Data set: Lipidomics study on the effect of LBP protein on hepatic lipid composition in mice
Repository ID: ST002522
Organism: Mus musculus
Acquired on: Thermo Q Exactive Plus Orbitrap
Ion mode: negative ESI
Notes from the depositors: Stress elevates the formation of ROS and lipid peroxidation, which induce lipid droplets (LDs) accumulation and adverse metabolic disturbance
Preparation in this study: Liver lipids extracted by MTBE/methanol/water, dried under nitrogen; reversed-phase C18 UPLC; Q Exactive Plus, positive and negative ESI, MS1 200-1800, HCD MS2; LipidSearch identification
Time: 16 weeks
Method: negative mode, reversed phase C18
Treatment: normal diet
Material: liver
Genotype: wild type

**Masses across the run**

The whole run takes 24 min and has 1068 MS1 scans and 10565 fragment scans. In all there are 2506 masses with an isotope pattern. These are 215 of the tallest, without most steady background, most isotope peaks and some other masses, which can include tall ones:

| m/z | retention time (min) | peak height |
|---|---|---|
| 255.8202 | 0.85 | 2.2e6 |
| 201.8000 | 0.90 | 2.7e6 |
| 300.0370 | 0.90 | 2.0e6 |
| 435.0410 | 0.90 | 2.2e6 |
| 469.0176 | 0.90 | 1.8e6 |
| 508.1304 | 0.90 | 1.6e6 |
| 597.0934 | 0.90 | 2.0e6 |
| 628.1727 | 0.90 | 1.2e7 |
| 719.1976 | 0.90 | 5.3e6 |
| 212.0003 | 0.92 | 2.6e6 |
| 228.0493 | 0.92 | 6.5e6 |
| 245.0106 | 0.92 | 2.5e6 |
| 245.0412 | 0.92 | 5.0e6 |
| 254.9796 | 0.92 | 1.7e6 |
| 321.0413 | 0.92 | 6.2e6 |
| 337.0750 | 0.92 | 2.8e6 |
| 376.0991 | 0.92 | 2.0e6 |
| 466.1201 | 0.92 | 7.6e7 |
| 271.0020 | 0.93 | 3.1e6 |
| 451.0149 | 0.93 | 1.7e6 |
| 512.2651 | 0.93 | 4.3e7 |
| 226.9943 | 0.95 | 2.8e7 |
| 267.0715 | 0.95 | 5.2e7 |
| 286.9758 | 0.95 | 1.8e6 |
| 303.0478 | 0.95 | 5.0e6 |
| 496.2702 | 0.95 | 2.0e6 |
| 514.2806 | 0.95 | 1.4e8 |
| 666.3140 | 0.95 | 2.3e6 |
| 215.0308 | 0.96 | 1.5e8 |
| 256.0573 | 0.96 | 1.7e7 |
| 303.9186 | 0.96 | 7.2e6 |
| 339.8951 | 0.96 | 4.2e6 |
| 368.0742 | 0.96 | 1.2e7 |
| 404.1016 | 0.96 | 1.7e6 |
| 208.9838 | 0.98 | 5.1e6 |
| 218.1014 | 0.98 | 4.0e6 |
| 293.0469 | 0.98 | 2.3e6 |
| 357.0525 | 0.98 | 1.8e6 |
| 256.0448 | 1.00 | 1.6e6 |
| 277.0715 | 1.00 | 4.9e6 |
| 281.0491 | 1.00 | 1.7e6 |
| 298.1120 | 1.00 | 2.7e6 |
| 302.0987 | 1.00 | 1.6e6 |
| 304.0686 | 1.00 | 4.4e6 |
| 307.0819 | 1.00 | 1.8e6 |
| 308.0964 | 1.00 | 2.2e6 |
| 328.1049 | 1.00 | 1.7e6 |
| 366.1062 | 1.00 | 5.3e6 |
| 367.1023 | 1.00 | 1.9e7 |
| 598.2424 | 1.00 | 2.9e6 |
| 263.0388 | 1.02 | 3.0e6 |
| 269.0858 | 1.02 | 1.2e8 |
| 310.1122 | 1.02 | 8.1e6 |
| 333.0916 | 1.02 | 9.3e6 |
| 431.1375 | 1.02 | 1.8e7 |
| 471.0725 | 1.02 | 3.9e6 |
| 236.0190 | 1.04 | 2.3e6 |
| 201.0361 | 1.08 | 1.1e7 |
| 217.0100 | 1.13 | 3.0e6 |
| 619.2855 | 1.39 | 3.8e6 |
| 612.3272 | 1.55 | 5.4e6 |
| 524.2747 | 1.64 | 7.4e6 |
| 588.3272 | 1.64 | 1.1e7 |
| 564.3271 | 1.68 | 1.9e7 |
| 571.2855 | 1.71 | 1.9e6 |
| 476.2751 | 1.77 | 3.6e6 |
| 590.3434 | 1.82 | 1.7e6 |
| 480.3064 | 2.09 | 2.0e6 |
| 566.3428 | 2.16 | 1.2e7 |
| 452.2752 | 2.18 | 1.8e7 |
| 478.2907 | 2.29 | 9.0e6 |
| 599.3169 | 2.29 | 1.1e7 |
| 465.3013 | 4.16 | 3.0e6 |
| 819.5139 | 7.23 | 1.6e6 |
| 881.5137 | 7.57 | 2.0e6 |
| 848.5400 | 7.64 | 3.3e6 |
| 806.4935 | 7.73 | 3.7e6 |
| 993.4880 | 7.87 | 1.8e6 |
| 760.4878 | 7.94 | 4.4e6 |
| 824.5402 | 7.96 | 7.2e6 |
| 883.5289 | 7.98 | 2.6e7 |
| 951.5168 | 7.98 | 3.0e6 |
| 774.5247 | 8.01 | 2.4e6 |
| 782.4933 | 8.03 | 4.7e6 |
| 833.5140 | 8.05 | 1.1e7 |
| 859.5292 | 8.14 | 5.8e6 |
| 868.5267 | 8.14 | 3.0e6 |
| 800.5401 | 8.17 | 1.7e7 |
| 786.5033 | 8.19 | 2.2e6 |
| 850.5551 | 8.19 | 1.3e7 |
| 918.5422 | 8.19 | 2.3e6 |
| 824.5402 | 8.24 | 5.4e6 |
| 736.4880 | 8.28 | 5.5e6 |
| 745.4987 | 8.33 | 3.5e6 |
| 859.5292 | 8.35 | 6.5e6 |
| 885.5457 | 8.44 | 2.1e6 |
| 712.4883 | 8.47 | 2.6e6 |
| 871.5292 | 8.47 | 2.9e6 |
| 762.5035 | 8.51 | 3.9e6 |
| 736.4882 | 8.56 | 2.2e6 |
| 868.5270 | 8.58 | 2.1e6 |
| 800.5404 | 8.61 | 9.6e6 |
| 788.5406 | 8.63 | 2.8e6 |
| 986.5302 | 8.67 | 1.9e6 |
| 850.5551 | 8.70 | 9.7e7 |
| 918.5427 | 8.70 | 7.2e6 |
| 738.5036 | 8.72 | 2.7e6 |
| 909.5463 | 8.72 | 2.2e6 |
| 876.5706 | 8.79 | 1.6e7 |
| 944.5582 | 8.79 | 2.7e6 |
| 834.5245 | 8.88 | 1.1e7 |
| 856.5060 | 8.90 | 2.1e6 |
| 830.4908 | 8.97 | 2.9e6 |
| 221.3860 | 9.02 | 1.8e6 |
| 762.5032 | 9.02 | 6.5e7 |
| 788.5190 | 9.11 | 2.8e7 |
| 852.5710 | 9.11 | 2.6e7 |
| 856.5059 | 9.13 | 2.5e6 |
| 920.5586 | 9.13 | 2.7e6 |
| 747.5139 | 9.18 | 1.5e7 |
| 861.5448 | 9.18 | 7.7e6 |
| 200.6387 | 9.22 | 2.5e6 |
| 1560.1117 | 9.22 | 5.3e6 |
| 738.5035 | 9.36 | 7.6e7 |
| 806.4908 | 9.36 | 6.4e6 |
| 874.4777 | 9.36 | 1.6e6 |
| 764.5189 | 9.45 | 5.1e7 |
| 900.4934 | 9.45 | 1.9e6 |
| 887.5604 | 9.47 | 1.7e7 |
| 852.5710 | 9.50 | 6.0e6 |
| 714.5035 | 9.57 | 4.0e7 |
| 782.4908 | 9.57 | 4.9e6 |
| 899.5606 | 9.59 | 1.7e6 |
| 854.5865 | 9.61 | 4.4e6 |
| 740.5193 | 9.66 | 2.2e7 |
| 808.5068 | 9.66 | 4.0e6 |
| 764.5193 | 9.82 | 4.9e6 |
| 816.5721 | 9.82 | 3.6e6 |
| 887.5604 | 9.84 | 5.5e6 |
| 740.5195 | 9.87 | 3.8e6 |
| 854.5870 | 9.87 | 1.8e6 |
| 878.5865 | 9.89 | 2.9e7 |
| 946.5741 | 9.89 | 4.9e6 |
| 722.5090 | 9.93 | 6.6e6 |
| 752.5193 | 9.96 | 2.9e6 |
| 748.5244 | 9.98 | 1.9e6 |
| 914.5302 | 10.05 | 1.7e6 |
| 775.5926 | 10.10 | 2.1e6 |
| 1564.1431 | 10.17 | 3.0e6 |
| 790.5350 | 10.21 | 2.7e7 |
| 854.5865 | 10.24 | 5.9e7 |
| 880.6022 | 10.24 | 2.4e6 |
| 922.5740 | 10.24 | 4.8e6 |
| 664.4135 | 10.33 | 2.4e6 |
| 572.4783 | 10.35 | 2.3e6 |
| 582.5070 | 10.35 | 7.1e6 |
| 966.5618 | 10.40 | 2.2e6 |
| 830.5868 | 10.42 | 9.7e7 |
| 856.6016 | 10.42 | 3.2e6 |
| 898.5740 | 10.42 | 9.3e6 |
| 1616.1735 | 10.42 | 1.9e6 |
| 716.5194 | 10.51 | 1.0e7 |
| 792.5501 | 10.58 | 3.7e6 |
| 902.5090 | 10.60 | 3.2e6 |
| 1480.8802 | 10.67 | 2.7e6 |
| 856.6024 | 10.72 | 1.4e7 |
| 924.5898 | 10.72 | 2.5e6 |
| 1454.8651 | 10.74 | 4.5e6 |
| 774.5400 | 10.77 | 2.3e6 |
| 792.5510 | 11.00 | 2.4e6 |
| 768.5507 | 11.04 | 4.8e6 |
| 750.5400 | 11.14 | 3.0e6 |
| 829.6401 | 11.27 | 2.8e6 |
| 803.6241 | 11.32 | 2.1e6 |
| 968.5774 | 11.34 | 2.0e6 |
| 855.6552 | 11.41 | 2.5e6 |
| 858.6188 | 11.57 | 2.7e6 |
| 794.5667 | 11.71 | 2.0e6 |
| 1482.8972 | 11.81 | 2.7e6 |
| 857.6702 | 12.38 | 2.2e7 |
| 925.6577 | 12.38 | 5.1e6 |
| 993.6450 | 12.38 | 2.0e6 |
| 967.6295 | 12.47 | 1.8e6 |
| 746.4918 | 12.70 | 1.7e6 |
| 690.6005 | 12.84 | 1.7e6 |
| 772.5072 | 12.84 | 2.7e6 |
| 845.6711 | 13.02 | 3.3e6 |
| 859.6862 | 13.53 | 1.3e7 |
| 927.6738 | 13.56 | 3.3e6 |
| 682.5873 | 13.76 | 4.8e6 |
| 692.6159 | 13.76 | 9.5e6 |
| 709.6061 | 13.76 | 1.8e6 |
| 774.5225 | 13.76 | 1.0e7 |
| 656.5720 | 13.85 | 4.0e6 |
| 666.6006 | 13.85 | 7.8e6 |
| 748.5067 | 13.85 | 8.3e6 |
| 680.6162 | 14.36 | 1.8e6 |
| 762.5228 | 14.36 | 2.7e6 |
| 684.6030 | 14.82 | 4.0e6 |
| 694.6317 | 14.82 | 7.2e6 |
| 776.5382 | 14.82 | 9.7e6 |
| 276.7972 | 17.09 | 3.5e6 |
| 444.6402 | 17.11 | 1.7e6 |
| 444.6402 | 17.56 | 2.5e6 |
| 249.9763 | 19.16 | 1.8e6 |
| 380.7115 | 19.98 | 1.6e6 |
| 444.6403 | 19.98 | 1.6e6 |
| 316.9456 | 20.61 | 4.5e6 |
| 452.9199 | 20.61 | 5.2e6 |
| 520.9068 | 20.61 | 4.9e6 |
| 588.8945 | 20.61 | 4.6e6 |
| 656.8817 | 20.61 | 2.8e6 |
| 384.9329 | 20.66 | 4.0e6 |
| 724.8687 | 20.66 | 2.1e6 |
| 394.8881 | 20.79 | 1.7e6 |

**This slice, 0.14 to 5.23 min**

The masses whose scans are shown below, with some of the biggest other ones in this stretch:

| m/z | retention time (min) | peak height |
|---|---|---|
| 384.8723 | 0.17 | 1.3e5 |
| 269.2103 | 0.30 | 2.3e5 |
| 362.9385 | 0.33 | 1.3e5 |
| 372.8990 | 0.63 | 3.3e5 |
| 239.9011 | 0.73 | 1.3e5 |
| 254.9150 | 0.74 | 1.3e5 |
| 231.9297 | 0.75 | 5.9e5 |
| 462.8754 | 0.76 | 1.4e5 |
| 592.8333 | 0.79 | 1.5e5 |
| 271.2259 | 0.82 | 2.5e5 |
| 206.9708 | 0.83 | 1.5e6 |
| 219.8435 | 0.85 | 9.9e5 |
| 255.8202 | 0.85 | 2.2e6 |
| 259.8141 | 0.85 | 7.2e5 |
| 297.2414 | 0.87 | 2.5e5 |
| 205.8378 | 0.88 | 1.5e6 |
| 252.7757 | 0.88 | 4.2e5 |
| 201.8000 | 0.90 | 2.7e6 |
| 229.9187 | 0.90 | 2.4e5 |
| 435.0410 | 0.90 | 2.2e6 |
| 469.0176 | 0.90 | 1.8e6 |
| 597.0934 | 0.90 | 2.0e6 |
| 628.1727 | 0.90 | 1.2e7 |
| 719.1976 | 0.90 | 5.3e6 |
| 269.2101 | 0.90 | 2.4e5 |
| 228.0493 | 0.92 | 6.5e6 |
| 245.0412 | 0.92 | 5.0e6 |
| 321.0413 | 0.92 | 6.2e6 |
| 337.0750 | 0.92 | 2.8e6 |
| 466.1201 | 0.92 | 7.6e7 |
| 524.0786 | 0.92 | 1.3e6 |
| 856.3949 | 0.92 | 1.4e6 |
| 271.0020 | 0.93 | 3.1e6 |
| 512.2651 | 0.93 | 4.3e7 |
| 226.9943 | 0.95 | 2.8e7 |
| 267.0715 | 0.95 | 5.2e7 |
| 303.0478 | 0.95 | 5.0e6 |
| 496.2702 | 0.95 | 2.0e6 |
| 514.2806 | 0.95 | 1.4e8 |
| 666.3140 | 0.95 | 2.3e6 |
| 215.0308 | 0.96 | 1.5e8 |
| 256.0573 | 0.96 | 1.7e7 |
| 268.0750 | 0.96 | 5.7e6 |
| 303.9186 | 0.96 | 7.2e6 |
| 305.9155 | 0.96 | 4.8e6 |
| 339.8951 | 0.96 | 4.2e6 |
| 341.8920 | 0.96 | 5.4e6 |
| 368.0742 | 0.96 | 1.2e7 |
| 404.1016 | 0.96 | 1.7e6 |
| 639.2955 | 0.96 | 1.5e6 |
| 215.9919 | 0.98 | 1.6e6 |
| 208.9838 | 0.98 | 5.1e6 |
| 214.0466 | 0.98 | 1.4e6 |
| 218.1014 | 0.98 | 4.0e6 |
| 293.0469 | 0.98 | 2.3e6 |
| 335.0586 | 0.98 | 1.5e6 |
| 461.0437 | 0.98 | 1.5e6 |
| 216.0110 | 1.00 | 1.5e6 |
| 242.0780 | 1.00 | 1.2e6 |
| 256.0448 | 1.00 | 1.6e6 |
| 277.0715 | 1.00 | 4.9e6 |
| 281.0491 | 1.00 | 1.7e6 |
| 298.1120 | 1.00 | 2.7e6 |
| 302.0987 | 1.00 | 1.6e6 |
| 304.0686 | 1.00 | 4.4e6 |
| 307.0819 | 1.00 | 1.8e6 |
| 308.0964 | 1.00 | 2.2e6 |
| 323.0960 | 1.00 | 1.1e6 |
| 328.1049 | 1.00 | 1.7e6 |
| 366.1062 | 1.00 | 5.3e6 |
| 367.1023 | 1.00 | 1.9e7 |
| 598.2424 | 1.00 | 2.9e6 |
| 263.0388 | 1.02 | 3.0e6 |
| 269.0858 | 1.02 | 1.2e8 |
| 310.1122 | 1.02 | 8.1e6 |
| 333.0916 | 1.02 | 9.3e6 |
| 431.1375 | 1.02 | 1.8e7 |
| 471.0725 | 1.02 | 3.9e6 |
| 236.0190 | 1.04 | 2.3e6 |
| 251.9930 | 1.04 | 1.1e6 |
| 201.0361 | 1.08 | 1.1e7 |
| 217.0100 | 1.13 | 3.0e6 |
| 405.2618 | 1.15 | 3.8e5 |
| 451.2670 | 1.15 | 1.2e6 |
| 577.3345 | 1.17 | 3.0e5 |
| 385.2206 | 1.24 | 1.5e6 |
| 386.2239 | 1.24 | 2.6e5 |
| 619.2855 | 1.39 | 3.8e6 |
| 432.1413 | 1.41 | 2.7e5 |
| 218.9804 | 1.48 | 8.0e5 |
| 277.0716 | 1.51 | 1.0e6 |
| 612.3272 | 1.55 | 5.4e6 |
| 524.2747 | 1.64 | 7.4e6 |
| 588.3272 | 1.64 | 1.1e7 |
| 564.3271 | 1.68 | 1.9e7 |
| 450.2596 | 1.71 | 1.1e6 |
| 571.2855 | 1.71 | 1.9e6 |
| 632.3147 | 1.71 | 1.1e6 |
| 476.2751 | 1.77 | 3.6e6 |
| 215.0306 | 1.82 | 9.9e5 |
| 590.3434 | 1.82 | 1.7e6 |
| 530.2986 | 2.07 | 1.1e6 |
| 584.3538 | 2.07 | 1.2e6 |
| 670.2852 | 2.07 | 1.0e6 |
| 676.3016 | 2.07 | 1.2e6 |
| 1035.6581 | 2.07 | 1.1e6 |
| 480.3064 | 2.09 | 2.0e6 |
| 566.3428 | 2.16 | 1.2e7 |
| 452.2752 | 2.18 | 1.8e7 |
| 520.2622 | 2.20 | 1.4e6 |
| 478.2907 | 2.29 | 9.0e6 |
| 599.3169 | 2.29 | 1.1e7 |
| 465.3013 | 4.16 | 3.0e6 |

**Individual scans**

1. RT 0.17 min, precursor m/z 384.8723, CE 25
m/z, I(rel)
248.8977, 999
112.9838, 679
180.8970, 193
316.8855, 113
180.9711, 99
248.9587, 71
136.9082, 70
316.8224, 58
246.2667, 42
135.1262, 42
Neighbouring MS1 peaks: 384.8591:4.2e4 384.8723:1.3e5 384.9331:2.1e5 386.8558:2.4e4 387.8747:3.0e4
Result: Likely inorganic or metal-containing ion. Confidence 0.80. The spectrum may be mixed.

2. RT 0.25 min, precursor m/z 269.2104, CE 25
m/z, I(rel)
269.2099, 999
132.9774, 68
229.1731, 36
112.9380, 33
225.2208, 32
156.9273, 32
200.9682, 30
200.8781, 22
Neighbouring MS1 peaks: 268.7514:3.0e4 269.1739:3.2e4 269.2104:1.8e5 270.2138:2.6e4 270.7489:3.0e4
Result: Ion formula C16H29O3-; adduct and structure open. This scan alone may not settle the call.

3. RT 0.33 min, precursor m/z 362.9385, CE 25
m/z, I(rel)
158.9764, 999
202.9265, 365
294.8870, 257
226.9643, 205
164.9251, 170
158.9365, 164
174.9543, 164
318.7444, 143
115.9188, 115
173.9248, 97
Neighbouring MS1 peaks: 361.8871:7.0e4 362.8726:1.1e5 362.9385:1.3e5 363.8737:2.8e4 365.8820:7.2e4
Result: Likely inorganic or metal-containing ion. Confidence 0.80.

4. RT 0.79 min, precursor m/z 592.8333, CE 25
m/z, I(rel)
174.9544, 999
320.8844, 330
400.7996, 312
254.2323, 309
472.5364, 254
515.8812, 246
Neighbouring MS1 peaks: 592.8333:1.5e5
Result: Likely inorganic or metal-containing ion. Confidence 0.65.

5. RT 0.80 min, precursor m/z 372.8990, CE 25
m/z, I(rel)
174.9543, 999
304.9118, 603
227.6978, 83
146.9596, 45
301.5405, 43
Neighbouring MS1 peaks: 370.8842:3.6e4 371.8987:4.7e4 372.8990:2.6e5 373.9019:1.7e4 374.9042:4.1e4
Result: Likely inorganic or metal-containing ion. Confidence 0.80.

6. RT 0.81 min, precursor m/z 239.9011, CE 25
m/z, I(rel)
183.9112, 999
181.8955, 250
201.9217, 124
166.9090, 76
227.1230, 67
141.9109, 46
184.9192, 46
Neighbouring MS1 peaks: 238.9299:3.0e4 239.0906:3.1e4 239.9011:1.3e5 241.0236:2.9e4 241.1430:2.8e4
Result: Likely inorganic or metal-containing ion. Confidence 0.80.

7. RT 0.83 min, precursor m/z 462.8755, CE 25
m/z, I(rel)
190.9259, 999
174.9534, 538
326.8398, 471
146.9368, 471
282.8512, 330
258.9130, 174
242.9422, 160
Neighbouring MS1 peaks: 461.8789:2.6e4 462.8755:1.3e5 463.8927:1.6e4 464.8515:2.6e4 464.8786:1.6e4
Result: Likely inorganic or metal-containing ion. Confidence 0.80.

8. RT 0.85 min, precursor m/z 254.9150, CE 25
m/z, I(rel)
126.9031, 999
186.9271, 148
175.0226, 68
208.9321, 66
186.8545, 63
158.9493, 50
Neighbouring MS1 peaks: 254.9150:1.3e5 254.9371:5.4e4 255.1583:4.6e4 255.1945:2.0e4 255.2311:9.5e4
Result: Likely inorganic or metal-containing ion. Confidence 0.65. The spectrum may be mixed.

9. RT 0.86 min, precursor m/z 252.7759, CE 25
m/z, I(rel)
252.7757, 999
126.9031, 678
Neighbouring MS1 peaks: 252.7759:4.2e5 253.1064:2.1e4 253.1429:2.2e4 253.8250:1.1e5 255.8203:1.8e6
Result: Likely inorganic or metal-containing ion. Confidence 0.65.

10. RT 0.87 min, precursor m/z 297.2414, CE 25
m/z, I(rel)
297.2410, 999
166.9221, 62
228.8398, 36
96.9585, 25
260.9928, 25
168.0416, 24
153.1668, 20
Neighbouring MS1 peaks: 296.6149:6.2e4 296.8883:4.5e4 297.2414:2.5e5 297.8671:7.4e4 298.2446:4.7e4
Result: Ion formula probably C18H33O3-. This scan alone may not settle the call.

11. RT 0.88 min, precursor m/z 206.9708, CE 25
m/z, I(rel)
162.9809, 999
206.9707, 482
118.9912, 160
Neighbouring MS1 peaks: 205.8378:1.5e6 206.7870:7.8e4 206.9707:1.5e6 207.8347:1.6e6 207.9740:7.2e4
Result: Likely inorganic or metal-containing ion. Confidence 0.80.

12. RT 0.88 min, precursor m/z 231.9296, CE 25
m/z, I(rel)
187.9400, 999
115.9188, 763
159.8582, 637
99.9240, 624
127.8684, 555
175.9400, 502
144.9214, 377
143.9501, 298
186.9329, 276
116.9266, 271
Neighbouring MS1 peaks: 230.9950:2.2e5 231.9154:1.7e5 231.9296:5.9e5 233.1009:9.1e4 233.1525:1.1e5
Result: Likely inorganic or metal-containing ion. Confidence 0.80.

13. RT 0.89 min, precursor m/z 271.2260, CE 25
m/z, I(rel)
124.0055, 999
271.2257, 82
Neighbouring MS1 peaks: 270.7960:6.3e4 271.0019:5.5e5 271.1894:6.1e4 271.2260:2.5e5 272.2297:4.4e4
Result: Ion formula probably C16H31O3-. This scan alone may not settle the call. Some main peaks are unassigned, so the spectrum may be mixed. The spectrum may be mixed.

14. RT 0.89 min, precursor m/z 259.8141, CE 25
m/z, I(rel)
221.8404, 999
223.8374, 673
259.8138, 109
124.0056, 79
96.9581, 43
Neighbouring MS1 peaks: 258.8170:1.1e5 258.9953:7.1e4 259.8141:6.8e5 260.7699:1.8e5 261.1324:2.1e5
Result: Likely inorganic or metal-containing ion. Confidence 0.80.

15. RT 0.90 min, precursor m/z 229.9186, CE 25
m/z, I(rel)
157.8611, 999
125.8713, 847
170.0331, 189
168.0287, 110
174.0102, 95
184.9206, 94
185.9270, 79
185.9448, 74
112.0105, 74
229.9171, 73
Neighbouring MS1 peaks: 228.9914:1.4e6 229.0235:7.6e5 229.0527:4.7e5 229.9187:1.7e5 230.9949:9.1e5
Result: Likely inorganic or metal-containing ion. Confidence 0.80.

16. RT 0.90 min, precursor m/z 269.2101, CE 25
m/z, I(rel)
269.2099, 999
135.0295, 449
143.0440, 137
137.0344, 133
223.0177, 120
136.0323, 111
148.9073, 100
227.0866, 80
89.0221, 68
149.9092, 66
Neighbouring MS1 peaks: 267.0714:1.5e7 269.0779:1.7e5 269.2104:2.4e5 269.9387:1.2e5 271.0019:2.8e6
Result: Ion formula probably C16H29O3-. This scan alone may not settle the call.

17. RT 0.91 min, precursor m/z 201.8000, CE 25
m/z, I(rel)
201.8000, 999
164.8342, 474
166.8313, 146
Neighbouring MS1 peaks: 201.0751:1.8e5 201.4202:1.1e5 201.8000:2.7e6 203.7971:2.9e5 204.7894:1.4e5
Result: Likely inorganic or metal-containing ion. Confidence 0.80.

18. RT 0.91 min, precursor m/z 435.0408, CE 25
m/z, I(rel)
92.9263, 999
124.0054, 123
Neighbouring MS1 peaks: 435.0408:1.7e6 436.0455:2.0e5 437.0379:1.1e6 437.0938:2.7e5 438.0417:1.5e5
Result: Likely inorganic or metal-containing ion. Confidence 0.65.

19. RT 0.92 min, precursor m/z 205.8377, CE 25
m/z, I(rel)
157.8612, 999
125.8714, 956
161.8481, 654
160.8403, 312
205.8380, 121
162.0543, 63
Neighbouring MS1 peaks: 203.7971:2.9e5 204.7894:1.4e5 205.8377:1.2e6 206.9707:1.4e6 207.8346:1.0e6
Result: Likely inorganic or metal-containing ion. Confidence 0.80.

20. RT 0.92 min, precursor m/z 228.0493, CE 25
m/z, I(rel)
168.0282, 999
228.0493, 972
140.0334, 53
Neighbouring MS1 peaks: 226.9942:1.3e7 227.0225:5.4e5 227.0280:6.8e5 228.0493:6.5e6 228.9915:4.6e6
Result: Ion formula C9H10NO6-; adduct and structure open. This scan alone may not settle the call. Confidence 0.92.
Peak assignments: 228.0493 = C9H10NO6- (precursor); 168.0282 = C7H6NO4- (loss of C2H4O2); 140.0334 = C6H6NO3- (loss of C3H4O3)

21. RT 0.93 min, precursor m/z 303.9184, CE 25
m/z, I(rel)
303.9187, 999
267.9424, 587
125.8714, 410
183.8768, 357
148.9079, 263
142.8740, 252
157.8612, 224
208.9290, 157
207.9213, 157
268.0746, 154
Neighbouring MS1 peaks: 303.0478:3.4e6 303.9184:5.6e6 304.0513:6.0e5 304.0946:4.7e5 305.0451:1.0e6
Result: Likely inorganic or metal-containing ion. Confidence 0.80.

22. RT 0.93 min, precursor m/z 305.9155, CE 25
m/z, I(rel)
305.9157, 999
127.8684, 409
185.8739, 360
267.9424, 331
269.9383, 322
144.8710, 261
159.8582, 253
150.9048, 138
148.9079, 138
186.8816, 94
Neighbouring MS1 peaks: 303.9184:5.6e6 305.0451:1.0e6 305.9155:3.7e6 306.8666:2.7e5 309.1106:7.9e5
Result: Likely inorganic or metal-containing ion. Confidence 0.80.

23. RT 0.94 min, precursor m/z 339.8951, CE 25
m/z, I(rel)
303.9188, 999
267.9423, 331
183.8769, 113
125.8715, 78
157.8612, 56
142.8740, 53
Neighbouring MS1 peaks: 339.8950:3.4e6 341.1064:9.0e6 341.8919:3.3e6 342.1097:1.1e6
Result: Likely inorganic or metal-containing ion. Confidence 0.80.

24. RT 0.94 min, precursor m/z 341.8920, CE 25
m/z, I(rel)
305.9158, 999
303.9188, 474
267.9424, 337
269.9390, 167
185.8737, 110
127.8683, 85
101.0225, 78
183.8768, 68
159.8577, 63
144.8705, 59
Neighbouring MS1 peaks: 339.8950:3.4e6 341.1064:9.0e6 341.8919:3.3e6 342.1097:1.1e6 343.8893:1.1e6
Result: Likely inorganic or metal-containing ion. Confidence 0.80.

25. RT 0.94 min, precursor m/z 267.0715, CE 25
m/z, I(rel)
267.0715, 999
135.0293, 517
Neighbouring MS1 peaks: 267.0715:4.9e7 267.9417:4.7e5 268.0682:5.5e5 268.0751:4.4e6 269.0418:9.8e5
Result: C10H11N4O5-; most likely C10H12N4O5 as [M-H]-. No structure assigned. This scan alone may not settle the call. Confidence 0.87.
Ranked candidates for C10H12N4O5 [M-H]-: 14% Inosine, O=c1nc[nH]c2c1ncn2C1OC(CO)C(O)C1O; 14% Allopurinol riboside, OCC1OC(n2ncc3c(O)ncnc32)C(O)C1O; 3% 2-(6-hydroxypurin-9-yl)oxane-3,4,5-triol, Oc1ncnc2c1ncn2C1OCC(O)C(O)C1O; 69% none of these

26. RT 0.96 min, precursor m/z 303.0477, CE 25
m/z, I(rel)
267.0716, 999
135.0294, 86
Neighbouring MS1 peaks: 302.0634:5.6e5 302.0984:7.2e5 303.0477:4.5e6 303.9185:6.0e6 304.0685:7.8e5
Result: Appears at about the same time as scan 25, and the two masses fit one molecule, C10H12N4O5, as [M-H]- there and [M+Cl]- here. [M+Cl]- of C10H12N4O5, probably Inosine, O=c1nc[nH]c2c1ncn2C1OC(CO)C(O)C1O. Confidence 0.74. Likely class: Purine nucleosides.
Peak assignments: 267.0716 = C10H11N4O5- (loss of HCl)
Ranked candidates for C10H12N4O5 [M+Cl]-: 74% Inosine, O=c1nc[nH]c2c1ncn2C1OC(CO)C(O)C1O; 12% Allopurinol riboside, OCC1OC(n2ncc3c(O)ncnc32)C(O)C1O; 14% none of these

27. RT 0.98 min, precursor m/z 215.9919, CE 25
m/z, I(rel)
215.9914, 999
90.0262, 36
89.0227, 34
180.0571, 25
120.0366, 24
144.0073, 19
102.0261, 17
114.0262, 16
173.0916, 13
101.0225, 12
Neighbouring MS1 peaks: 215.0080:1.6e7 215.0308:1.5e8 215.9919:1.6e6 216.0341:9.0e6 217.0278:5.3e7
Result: Likely inorganic or metal-containing ion. This scan alone may not settle the call. Confidence 0.78. The spectrum may be mixed.

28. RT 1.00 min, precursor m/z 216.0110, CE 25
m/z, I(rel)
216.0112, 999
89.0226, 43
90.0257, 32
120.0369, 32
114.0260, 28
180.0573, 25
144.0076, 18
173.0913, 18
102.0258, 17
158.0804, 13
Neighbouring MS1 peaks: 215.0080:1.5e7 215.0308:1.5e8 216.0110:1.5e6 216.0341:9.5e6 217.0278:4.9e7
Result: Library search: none. No confident formula. The spectrum may be mixed.

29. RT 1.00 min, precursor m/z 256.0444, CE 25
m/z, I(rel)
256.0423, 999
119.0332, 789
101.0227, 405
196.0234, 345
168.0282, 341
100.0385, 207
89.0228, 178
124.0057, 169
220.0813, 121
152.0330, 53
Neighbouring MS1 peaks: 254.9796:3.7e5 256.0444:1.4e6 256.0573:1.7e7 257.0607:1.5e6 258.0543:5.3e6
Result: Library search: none. No confident formula. Mass differences fit C2H4O2 to 196.0234. The spectrum may be mixed.

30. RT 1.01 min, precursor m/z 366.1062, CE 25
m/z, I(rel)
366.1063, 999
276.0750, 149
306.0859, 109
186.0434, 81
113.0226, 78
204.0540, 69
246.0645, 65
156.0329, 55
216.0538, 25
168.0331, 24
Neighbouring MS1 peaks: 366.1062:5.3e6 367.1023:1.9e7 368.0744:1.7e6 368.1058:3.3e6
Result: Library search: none. No confident formula. Mass differences fit C2H4O2 to 306.0859, C6H10O5 to 204.0540, C6H12O6 to 186.0434.

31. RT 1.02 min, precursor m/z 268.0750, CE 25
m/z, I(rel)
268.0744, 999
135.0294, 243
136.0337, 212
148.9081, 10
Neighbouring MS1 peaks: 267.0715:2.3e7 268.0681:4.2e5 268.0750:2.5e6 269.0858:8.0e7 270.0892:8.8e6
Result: Ion formula C10H11N4O5-; adduct and structure open. What was isolated is the M+1 isotope of that ion. Confidence 0.97.

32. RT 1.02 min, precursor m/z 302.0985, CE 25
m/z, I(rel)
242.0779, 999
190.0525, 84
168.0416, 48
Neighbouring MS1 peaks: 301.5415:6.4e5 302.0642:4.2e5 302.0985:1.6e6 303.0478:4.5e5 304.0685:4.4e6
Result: [M+HCOO]- of C8H20NO6P, probably Glycero-3-phosphocholine, C[N+](C)(C)CCOP(=O)([O-])OCC(O)CO. Confidence 0.73.
Peak assignments: 242.0779 = C7H17NO6P- (*[N+](C)(C)CCOP(=O)([O-])OCC(O)CO); 168.0416 = C4H11NO4P-
Ranked candidates for C8H20NO6P [M+HCOO]-: 73% Glycero-3-phosphocholine, C[N+](C)(C)CCOP(=O)([O-])OCC(O)CO; 27% none of these

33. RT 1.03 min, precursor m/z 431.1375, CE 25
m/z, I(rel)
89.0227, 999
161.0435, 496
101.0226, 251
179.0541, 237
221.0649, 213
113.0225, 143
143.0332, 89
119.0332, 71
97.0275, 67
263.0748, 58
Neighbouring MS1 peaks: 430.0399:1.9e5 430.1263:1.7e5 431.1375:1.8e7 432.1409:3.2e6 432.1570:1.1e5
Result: Ion formula probably C15H27O14-. Some main peaks are unassigned, so the spectrum may be mixed.

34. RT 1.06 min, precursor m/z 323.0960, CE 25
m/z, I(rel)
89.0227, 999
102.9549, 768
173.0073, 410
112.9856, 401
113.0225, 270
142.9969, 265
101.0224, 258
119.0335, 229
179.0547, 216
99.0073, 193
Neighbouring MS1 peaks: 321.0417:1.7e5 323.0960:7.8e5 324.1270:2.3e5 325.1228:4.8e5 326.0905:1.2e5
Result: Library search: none. No confident formula.

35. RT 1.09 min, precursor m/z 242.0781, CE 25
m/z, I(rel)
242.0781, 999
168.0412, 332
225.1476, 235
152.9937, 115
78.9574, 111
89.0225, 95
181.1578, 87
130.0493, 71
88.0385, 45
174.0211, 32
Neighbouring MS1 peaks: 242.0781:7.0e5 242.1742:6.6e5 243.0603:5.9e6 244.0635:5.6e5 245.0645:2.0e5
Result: Comes out with scan 32, whose fragments include this mass, so it may be a piece formed before the scan. Going by this scan only: Ion formula probably C7H17NO6P-. This ion alone may not settle the call.

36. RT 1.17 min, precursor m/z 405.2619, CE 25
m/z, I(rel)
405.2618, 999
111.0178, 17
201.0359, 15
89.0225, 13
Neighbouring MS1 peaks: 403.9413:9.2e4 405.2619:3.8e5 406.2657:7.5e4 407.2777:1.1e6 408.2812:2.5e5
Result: Ion formula probably C24H37O5-. This ion alone may not settle the call.

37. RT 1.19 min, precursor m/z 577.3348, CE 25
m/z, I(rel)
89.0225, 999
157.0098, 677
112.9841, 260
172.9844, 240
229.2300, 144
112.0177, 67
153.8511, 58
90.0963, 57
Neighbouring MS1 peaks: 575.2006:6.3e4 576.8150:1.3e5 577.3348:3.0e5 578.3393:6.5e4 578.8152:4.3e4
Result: Ion formula probably C32H49O9-. This ion alone may not settle the call. Some main peaks are unassigned, so the spectrum may be mixed.

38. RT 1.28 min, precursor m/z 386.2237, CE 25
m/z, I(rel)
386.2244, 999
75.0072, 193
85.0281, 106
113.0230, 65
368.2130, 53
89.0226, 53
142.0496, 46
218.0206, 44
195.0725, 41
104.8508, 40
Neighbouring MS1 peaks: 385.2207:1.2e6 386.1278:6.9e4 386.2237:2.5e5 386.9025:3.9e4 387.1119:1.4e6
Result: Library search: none. No confident formula. Mass differences fit H2O to 368.2130.

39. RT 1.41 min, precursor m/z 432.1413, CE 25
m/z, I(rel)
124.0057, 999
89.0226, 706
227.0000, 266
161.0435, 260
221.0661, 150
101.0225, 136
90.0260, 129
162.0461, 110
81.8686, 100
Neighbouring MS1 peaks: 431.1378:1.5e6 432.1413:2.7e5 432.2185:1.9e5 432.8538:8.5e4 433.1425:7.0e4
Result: Ion formula probably C15H27O14-. What was isolated is the M+1 isotope of that ion.

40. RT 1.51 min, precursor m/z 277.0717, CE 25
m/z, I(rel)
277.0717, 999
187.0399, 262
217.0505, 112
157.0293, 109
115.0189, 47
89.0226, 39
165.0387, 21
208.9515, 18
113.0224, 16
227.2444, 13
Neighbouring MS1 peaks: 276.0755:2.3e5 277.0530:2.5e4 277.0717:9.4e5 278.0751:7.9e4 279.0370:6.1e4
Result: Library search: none. No confident formula. Mass differences fit C2H4O2 to 217.0505, C6H10O5 to 115.0189.

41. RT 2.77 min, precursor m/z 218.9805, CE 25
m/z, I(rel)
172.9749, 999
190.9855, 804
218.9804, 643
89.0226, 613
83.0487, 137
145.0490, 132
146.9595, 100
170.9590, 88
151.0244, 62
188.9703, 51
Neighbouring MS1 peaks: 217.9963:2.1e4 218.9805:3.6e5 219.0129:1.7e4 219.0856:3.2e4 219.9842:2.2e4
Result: Likely inorganic or metal-containing ion. Confidence 0.80.

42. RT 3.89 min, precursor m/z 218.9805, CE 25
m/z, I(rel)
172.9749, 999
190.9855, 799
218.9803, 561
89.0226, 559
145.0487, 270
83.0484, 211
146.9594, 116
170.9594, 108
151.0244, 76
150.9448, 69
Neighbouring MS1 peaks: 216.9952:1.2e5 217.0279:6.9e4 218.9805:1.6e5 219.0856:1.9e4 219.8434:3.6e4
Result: Likely inorganic or metal-containing ion. Confidence 0.80.

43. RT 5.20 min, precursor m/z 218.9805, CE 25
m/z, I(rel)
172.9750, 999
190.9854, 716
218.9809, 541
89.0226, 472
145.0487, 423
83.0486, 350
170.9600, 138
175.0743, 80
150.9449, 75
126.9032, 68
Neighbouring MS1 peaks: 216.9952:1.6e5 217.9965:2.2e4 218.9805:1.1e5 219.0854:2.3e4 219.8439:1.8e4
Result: Likely inorganic or metal-containing ion. Confidence 0.80.

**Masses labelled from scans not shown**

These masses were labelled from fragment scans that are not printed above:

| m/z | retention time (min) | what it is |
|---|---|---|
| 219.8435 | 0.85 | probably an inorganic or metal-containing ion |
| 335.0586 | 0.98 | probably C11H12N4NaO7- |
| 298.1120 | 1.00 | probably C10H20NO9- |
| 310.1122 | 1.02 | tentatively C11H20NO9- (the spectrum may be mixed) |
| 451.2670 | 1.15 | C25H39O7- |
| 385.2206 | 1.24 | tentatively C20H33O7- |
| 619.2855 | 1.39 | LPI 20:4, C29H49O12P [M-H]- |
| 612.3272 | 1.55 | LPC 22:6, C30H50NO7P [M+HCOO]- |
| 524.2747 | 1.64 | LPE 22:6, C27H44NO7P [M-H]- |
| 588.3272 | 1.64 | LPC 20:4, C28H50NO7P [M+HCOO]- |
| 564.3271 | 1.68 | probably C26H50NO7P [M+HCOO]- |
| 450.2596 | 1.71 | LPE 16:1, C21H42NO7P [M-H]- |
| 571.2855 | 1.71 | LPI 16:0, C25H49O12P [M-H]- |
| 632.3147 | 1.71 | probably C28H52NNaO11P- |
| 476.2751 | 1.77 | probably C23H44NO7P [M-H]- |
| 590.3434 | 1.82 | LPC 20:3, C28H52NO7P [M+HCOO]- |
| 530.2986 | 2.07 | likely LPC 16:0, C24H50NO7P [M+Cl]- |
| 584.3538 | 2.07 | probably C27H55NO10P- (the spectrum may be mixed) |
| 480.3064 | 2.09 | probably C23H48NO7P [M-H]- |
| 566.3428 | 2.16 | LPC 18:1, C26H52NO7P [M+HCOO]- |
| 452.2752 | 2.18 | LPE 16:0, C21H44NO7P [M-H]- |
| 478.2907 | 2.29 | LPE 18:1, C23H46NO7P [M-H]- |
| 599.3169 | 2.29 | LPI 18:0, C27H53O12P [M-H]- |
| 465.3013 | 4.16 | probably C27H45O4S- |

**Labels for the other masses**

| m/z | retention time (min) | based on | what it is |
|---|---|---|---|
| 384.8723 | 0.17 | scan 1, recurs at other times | probably an inorganic or metal-containing ion (perhaps background, or a peak's tail) |
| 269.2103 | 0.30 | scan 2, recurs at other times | probably C16H29O3- (perhaps background, or a peak's tail) |
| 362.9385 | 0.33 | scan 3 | probably an inorganic or metal-containing ion |
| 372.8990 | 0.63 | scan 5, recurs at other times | probably an inorganic or metal-containing ion (perhaps background, or a peak's tail) |
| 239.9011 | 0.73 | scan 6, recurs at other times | probably an inorganic or metal-containing ion (perhaps background, or a peak's tail) |
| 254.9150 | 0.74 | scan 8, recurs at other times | probably an inorganic or metal-containing ion (perhaps background, or a peak's tail) |
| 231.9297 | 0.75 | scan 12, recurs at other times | probably an inorganic or metal-containing ion (perhaps background, or a peak's tail) |
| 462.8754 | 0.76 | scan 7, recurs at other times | probably an inorganic or metal-containing ion (perhaps background, or a peak's tail) |
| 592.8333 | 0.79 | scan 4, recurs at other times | probably an inorganic or metal-containing ion (perhaps background, or a peak's tail) |
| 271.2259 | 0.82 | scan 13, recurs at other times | tentatively C16H31O3- (the spectrum may be mixed) (perhaps background, or a peak's tail) |
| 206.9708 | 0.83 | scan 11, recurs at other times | probably an inorganic or metal-containing ion (perhaps background, or a peak's tail) |
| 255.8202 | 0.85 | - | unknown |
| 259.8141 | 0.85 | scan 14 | probably an inorganic or metal-containing ion |
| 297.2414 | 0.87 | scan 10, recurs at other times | tentatively C18H33O3- (perhaps background, or a peak's tail) |
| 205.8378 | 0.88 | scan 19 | probably an inorganic or metal-containing ion |
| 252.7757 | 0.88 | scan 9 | probably an inorganic or metal-containing ion |
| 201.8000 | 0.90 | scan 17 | probably an inorganic or metal-containing ion |
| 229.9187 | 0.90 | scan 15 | probably an inorganic or metal-containing ion |
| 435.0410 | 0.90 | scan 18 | probably an inorganic or metal-containing ion |
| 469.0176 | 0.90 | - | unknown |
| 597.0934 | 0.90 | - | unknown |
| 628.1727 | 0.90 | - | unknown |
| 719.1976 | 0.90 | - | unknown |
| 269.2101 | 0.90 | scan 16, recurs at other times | tentatively C16H29O3- (perhaps background, or a peak's tail) |
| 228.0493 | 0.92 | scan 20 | probably C9H10NO6- |
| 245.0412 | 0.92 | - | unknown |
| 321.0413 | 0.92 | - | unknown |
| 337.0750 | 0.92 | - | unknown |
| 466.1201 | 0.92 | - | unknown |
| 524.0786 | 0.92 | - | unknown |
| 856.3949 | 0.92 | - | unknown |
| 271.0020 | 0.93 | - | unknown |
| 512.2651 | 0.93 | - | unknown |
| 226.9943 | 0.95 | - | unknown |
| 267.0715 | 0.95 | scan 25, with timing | probably [M-H]- of the molecule that gives 303.0478 (likely Inosine) |
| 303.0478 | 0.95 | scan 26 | likely Inosine, C10H12N4O5 [M+Cl]- |
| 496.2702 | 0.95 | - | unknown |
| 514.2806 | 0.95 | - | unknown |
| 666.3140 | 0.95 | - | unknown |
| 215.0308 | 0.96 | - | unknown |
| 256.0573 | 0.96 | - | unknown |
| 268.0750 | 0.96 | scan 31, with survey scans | probably an isotope peak of 267.0715 |
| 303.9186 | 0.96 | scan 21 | probably an inorganic or metal-containing ion |
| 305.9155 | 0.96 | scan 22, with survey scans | probably an isotope peak of 303.9186 |
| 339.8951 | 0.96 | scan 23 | probably an inorganic or metal-containing ion |
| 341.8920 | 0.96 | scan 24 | probably an inorganic or metal-containing ion |
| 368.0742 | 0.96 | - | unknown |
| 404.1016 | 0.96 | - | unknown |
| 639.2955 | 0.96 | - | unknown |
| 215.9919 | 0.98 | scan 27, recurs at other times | probably an inorganic or metal-containing ion (perhaps background, or a peak's tail) |
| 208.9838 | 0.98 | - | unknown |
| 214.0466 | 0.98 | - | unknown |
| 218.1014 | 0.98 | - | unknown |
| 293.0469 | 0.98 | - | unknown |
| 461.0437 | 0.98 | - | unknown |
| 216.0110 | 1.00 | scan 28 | unknown |
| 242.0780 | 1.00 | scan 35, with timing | C7H17NO6P-, probably an in-source fragment of the molecule that gives 302.0987 (likely Glycero-3-phosphocholine) |
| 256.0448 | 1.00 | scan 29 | unknown |
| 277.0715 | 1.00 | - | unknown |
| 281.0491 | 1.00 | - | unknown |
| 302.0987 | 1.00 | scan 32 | likely Glycero-3-phosphocholine, C8H20NO6P [M+HCOO]- |
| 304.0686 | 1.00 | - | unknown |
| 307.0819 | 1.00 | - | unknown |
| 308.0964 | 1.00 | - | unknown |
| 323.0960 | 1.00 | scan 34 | unknown |
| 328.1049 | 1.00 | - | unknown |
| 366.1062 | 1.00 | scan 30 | unknown |
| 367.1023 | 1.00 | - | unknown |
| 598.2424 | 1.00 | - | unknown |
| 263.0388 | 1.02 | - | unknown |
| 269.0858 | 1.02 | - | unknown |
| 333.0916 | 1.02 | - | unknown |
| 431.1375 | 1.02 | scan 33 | tentatively C15H27O14- (the spectrum may be mixed) |
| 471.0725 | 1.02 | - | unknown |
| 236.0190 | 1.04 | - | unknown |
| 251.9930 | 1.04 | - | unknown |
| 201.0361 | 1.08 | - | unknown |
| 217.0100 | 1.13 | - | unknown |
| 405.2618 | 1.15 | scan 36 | tentatively C24H37O5- |
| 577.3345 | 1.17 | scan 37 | tentatively C32H49O9- (the spectrum may be mixed) |
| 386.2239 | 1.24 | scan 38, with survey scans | probably an isotope peak of 385.2206 |
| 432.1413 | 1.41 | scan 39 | perhaps an isotope peak of C15H27O14- |
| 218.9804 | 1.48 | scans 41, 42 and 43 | probably an inorganic or metal-containing ion |
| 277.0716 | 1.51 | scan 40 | unknown |
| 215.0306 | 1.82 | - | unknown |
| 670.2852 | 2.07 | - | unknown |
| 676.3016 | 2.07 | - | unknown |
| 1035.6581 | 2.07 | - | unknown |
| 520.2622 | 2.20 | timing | probably [M-H+HCOONa]- of the molecule that gives 452.2752 (LPE 16:0) |

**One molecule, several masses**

- At 0.95 min, 2 masses probably come from one molecule, likely Inosine (C10H12N4O5): 303.0478 [M+Cl]- and 267.0715 [M-H]-.
- At 1.00 min, 2 masses probably come from one molecule, likely Glycero-3-phosphocholine (C8H20NO6P): 302.0987 [M+HCOO]- and 242.0780 fragment.
- At 2.18 min, 2 masses probably come from one molecule, LPE 16:0 (C21H44NO7P): 452.2752 [M-H]- and 520.2622 [M-H+HCOONa]-.